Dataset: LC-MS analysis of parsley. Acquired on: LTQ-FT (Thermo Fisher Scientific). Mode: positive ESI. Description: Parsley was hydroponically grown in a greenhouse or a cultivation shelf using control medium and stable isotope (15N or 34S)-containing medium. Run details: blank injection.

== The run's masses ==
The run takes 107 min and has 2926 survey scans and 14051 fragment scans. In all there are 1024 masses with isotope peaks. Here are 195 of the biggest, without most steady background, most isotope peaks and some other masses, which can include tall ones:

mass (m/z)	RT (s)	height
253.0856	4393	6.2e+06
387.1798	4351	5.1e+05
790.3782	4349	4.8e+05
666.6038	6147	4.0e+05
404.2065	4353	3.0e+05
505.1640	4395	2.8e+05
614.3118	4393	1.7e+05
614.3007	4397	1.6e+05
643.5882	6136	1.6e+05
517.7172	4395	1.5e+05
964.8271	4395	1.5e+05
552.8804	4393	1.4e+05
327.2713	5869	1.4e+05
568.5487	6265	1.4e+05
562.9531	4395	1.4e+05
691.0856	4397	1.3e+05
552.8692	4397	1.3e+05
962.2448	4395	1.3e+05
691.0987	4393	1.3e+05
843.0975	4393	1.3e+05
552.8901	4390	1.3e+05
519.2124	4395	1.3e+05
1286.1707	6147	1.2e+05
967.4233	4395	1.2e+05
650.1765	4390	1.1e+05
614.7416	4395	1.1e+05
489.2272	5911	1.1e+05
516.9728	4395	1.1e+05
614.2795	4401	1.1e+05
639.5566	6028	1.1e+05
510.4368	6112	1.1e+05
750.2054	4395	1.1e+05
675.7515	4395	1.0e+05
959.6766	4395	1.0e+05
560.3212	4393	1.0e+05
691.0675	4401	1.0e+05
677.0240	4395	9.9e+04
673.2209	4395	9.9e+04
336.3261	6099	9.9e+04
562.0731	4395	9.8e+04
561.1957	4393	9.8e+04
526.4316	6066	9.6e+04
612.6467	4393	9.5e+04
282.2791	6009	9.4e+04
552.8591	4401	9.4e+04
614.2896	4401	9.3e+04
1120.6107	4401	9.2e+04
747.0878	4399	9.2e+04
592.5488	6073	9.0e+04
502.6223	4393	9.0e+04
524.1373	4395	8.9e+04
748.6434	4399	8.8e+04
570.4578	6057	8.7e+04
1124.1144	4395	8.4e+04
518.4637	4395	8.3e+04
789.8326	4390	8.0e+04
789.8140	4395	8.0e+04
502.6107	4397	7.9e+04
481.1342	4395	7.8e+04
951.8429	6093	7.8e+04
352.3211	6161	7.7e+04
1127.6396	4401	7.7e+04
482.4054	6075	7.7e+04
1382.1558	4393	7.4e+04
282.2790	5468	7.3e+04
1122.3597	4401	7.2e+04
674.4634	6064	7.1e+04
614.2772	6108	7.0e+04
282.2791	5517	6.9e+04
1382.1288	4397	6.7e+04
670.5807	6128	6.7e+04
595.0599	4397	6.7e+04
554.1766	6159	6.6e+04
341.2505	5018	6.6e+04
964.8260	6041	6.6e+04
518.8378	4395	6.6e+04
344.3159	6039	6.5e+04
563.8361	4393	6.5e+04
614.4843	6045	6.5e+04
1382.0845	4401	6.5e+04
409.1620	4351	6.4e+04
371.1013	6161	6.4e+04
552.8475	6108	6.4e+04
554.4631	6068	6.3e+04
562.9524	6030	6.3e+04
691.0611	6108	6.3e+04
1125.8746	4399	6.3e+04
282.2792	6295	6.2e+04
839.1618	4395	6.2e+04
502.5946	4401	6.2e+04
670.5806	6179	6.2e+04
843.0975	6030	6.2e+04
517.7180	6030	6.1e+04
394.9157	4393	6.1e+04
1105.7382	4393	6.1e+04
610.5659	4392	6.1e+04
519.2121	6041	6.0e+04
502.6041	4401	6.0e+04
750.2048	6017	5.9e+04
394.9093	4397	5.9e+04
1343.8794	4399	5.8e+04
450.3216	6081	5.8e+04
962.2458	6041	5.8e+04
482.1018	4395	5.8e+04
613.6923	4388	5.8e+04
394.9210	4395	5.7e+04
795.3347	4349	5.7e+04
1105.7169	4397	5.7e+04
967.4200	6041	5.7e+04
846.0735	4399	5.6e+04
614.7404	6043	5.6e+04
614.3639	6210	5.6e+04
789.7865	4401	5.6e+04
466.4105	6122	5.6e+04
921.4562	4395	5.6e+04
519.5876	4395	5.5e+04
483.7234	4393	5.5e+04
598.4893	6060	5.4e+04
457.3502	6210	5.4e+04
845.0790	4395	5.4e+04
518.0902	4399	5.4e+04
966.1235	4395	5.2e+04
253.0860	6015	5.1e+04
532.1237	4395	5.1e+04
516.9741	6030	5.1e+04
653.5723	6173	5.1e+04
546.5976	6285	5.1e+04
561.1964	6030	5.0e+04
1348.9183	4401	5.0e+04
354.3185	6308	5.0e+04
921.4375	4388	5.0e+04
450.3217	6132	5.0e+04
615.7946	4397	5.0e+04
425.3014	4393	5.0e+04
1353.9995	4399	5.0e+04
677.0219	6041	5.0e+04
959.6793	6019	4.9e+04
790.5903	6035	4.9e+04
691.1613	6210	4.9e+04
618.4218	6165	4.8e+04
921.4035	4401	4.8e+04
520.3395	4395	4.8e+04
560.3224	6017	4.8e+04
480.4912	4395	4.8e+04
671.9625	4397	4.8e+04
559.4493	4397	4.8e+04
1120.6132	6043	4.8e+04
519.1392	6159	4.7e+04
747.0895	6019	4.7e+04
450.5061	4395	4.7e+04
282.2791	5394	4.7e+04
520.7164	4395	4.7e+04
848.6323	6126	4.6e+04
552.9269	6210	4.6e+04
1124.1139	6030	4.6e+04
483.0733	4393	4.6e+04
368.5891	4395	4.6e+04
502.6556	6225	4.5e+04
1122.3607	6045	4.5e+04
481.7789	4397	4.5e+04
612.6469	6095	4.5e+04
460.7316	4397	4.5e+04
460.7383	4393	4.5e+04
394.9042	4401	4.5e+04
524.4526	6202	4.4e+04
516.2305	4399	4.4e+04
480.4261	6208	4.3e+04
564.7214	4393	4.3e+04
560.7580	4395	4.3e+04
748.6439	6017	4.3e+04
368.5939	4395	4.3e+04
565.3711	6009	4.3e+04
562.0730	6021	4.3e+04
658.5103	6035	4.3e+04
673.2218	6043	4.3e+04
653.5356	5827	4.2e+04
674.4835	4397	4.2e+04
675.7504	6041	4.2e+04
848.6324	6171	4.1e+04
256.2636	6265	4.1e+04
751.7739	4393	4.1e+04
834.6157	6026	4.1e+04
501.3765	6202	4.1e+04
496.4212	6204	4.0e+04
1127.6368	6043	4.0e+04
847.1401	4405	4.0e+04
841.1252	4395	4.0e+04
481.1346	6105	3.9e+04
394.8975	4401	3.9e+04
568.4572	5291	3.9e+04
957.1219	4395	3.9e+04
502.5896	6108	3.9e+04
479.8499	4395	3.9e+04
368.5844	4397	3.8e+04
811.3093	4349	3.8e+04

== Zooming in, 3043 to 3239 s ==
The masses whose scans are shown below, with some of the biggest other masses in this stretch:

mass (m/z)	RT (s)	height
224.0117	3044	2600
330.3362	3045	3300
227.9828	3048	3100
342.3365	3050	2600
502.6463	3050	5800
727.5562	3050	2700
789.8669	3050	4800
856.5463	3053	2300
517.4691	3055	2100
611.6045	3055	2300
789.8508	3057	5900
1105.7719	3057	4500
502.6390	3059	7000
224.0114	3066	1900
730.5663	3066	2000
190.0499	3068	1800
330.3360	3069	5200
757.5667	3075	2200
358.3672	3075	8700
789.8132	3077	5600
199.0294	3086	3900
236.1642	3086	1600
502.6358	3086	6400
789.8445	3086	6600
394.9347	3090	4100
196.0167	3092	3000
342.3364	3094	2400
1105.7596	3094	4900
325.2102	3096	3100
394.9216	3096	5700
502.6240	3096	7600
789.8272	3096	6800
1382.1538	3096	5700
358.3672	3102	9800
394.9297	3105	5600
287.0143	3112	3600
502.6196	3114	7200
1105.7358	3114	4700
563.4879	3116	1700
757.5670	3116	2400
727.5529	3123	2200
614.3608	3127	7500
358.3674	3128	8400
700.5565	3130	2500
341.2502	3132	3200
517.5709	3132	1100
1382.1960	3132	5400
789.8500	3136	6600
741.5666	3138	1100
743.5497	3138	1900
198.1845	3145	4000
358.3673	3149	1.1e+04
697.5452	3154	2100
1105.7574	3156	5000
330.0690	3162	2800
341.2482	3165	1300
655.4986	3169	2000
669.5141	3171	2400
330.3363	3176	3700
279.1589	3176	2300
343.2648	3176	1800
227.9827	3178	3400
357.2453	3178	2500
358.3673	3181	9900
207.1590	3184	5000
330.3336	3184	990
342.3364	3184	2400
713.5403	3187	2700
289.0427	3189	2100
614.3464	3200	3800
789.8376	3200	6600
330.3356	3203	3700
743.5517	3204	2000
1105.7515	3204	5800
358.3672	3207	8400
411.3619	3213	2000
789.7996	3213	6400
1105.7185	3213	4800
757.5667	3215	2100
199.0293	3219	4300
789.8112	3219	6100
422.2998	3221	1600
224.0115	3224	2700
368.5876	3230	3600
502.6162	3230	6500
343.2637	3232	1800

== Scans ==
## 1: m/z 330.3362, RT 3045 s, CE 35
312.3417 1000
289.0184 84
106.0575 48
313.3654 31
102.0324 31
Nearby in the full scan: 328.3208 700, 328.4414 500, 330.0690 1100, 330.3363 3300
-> Tentative composition C20H44NO2+. Much of the strong signal is not assigned to this ion.

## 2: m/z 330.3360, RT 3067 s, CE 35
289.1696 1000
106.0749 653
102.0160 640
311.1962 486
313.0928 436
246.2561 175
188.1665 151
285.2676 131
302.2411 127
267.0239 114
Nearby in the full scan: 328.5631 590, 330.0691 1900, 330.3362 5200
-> Tentative composition C20H44NO2+. Much of the strong signal is not assigned to this ion.

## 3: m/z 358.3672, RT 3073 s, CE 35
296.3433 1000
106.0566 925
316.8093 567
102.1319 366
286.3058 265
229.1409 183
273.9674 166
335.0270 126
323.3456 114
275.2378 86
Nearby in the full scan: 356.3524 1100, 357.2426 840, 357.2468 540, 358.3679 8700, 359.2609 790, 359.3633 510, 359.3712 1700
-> Tentative composition C22H48NO2+. Much of the strong signal is not assigned to this ion.

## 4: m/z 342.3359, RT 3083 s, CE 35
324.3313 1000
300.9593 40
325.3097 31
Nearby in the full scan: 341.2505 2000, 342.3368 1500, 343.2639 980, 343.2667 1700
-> Tentative composition C21H44NO2+. Much of the strong signal is not assigned to this ion.

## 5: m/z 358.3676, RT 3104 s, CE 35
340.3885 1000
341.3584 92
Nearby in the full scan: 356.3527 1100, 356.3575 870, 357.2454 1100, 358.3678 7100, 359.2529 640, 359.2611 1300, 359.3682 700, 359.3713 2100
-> Tentative composition C22H48NO2+. Much of the strong signal is not assigned to this ion.

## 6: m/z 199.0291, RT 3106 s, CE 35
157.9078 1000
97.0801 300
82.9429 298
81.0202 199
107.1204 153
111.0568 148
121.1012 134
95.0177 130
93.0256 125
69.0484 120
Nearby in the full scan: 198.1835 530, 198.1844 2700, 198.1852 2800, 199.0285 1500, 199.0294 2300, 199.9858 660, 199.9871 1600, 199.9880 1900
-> No confident formula. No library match.

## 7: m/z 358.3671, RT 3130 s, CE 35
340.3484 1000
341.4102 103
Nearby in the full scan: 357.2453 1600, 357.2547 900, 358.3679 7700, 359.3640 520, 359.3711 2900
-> Tentative composition C22H48NO2+. Much of the strong signal is not assigned to this ion.

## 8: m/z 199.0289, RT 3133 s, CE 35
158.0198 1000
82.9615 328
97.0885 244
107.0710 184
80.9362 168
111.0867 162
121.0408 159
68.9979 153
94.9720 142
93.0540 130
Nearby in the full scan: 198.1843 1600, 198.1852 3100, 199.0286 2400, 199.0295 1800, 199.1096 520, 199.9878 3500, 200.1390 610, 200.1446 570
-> Low-mass fragments fit 107.0710 C4H11O3+. No confident formula. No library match.

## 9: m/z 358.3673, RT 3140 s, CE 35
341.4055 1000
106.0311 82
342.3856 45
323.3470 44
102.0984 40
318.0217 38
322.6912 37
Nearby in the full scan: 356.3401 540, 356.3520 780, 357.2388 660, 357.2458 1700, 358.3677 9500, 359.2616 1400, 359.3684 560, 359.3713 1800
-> Tentative composition C22H48NO2+. Much of the strong signal is not assigned to this ion.

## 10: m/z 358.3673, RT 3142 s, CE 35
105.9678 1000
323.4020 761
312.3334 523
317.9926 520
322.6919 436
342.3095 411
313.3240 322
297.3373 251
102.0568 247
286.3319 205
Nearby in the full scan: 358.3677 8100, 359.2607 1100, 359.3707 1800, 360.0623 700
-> Tentative composition C22H48NO2+. Much of the strong signal is not assigned to this ion.

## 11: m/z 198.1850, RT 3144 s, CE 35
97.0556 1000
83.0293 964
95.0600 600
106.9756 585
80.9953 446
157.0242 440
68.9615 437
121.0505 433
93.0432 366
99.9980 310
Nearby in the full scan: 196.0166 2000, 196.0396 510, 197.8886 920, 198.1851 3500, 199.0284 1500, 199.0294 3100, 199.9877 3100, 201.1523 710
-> Tentative composition C12H24NO+. Much of the strong signal is not assigned to this ion.

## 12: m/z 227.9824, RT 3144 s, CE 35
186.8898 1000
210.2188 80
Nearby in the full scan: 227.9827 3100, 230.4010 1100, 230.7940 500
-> Reads as inorganic or metal-containing ion. Confidence 0.65.

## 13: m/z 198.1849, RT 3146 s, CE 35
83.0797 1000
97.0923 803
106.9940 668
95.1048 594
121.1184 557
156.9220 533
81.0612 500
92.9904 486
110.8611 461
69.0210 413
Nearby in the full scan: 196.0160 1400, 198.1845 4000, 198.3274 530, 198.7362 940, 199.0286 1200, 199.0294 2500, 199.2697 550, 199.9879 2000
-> Tentative composition C12H24NO+. Much of the strong signal is not assigned to this ion.

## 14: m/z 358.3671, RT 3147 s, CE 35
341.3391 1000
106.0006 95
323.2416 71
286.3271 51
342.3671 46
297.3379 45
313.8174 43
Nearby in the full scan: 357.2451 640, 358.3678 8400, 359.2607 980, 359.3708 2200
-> Tentative composition C22H48NO2+.

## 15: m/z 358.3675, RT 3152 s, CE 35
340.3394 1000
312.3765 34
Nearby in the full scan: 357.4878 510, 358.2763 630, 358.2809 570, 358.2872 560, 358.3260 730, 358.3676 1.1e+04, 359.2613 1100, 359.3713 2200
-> Tentative composition C22H48NO2+. Much of the strong signal is not assigned to this ion.

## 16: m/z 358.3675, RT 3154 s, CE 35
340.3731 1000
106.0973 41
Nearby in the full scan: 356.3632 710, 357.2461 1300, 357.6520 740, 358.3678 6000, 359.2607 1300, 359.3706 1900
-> Tentative composition C22H48NO2+. A better scan would help confirm this. Much of the strong signal is not assigned to this ion.

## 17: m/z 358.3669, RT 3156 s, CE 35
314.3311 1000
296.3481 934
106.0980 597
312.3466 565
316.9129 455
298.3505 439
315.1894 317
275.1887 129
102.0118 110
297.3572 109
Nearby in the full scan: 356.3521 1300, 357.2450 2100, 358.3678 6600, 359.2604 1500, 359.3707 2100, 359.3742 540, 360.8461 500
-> Tentative composition C22H48NO2+. A better scan would help confirm this. Much of the strong signal is not assigned to this ion.

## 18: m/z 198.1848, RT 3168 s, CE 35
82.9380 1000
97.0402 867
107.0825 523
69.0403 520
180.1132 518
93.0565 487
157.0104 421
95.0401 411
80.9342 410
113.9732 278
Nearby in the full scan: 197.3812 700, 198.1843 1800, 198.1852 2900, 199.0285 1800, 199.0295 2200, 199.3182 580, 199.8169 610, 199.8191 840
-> No confident formula. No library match.

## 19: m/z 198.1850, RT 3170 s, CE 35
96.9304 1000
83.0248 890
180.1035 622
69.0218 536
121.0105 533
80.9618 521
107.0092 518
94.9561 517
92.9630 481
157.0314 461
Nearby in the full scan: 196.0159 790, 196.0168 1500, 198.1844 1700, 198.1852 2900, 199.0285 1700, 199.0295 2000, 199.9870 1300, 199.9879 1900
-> Tentative composition C12H24NO+. Much of the strong signal is not assigned to this ion.

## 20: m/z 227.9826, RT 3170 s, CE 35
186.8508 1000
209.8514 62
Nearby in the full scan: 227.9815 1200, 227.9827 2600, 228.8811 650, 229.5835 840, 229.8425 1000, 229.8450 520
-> Reads as inorganic or metal-containing ion. Confidence 0.65.

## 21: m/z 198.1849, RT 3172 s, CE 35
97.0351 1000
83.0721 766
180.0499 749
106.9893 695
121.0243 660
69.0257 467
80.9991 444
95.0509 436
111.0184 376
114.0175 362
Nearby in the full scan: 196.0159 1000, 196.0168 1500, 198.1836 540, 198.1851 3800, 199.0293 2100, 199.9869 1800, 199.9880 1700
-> No confident formula. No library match.

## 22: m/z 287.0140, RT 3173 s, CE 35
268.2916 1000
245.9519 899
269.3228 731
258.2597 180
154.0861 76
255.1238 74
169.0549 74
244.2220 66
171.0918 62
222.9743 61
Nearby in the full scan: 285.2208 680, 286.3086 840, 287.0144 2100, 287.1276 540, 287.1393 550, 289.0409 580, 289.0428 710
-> No confident formula. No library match.

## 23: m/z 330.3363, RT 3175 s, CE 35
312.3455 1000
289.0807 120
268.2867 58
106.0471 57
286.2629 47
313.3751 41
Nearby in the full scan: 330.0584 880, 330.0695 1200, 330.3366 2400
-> Tentative composition C20H44NO2+. A better scan would help confirm this. Much of the strong signal is not assigned to this ion.

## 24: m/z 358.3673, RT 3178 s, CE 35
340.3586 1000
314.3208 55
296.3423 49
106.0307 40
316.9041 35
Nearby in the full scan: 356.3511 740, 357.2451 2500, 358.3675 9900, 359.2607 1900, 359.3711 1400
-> Ion formula C22H48NO2+; adduct and structure open. Confidence 0.92.
Assigned peaks:
  340.3586 = C22H46NO+ (H2O lost)

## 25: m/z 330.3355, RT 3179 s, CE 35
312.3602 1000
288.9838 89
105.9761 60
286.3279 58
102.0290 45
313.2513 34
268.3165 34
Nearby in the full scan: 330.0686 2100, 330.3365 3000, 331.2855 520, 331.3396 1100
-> Tentative composition C20H44NO2+. A better scan would help confirm this. Much of the strong signal is not assigned to this ion.

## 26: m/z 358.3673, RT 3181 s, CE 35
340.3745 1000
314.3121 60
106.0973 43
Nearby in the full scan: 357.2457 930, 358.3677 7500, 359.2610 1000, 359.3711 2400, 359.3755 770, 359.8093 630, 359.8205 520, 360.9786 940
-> Tentative composition C22H48NO2+. A better scan would help confirm this. Much of the strong signal is not assigned to this ion.

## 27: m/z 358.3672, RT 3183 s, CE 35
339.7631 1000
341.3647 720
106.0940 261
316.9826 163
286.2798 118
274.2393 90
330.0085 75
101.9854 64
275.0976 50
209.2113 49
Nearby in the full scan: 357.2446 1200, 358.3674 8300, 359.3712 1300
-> Tentative composition C22H48NO2+. Much of the strong signal is not assigned to this ion.

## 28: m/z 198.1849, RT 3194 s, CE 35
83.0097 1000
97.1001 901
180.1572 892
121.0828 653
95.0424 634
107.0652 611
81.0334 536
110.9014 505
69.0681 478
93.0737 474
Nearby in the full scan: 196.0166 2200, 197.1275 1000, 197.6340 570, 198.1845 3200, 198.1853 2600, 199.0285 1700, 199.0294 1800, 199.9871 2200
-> Tentative composition C12H24NO+. Much of the strong signal is not assigned to this ion. The spectrum may be mixed.

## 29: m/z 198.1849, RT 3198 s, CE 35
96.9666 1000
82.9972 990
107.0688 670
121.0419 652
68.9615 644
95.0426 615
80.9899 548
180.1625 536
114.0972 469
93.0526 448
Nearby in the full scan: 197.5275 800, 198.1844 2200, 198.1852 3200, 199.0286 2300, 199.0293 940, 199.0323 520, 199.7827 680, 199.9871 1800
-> Tentative composition C12H24NO+. Much of the strong signal is not assigned to this ion.

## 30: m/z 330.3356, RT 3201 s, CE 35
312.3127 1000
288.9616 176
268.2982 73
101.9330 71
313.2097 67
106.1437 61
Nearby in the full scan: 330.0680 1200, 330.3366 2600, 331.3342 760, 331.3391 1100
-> Tentative composition C20H44NO2+. A better scan would help confirm this. Much of the strong signal is not assigned to this ion.

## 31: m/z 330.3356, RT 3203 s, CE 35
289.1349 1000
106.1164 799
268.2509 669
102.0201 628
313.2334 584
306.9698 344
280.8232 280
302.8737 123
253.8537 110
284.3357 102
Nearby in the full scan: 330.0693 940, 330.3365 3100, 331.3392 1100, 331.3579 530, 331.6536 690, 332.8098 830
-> Tentative composition C20H44NO2+. A better scan would help confirm this. Much of the strong signal is not assigned to this ion.

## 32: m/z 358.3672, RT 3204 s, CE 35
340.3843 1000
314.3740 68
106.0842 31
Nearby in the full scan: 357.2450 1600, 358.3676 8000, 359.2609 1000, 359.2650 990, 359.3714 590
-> Tentative composition C22H48NO2+. Much of the strong signal is not assigned to this ion.

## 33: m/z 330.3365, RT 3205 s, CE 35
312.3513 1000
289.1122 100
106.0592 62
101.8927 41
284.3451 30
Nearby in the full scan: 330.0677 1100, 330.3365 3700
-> Tentative composition C20H44NO2+. Much of the strong signal is not assigned to this ion.

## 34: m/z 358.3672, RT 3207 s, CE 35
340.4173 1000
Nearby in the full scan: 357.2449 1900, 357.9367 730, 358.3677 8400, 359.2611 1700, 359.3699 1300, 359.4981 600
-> Tentative composition C22H48NO2+. Much of the strong signal is not assigned to this ion.

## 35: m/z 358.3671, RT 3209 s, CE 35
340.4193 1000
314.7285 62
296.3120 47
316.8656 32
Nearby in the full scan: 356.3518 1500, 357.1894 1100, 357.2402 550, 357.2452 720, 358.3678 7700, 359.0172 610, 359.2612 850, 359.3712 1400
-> Tentative composition C22H48NO2+. Much of the strong signal is not assigned to this ion.

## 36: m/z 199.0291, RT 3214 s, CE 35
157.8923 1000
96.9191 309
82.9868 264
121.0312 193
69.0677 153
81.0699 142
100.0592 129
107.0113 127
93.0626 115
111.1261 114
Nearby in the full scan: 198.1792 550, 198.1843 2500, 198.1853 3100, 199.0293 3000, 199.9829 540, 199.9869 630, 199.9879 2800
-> No confident formula. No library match.

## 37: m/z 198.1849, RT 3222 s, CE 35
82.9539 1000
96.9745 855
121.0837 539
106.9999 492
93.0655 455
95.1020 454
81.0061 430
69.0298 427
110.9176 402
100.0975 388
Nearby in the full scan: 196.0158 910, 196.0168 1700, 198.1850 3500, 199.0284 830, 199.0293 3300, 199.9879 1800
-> Tentative composition C12H24NO+. Much of the strong signal is not assigned to this ion.

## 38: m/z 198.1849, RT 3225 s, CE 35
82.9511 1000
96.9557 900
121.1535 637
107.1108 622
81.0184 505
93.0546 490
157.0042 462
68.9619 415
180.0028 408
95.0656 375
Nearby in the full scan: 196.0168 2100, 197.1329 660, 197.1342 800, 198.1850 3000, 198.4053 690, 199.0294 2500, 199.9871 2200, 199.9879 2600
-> Tentative composition C12H24NO+. Much of the strong signal is not assigned to this ion.

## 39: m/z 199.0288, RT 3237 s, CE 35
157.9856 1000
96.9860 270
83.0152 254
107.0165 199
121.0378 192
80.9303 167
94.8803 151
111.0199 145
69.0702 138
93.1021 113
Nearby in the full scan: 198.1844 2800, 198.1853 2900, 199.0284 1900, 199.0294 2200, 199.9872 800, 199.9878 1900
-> No confident formula. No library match.

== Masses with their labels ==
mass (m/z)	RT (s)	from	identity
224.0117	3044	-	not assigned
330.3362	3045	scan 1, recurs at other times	tentatively C20H44NO2+ (the spectrum may be mixed) (perhaps background, or a peak's tail)
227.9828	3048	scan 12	probably an inorganic or metal-containing ion
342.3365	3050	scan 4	tentatively C21H44NO2+ (the spectrum may be mixed)
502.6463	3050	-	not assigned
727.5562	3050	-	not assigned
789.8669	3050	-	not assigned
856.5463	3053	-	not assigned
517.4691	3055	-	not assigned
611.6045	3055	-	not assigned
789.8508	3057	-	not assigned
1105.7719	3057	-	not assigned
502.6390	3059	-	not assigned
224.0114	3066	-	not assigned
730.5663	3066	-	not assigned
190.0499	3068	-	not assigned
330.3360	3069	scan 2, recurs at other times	tentatively C20H44NO2+ (the spectrum may be mixed) (perhaps background, or a peak's tail)
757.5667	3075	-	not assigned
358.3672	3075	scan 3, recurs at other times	tentatively C22H48NO2+ (the spectrum may be mixed) (perhaps background, or a peak's tail)
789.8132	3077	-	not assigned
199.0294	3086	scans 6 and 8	not assigned
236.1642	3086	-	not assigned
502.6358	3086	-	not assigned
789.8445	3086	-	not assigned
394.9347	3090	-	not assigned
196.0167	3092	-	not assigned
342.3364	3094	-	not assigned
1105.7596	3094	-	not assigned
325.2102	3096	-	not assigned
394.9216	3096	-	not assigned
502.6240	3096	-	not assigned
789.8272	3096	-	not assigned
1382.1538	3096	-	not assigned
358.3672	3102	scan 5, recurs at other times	tentatively C22H48NO2+ (the spectrum may be mixed) (perhaps background, or a peak's tail)
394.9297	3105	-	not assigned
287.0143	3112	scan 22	not assigned
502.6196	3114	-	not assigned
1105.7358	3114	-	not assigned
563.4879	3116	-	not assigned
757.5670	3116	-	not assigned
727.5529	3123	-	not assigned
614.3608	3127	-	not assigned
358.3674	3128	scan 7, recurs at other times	tentatively C22H48NO2+ (the spectrum may be mixed) (perhaps background, or a peak's tail)
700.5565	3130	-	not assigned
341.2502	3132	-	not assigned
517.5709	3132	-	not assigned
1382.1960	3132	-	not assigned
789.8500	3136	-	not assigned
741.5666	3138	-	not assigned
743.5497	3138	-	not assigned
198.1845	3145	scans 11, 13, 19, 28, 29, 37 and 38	tentatively C12H24NO+ (the spectrum may be mixed)
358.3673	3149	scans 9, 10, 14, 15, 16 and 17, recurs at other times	tentatively C22H48NO2+ (the spectrum may be mixed) (perhaps background, or a peak's tail)
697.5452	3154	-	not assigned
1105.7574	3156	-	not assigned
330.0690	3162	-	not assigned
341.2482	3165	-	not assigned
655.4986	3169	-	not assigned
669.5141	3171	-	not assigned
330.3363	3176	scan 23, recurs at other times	tentatively C20H44NO2+ (the spectrum may be mixed) (perhaps background, or a peak's tail)
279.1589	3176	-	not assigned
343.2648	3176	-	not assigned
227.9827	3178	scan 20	probably an inorganic or metal-containing ion
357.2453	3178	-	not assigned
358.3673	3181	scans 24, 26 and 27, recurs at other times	C22H48NO2+ (perhaps background, or a peak's tail)
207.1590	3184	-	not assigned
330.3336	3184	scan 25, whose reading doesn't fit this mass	not assigned
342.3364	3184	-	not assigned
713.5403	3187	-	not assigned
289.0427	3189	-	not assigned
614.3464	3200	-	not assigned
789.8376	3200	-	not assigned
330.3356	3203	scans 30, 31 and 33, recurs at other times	tentatively C20H44NO2+ (the spectrum may be mixed) (perhaps background, or a peak's tail)
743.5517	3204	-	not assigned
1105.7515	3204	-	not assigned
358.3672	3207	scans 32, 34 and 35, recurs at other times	tentatively C22H48NO2+ (the spectrum may be mixed) (perhaps background, or a peak's tail)
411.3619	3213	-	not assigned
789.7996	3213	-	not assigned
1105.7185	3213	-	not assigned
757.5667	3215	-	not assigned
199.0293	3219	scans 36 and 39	not assigned
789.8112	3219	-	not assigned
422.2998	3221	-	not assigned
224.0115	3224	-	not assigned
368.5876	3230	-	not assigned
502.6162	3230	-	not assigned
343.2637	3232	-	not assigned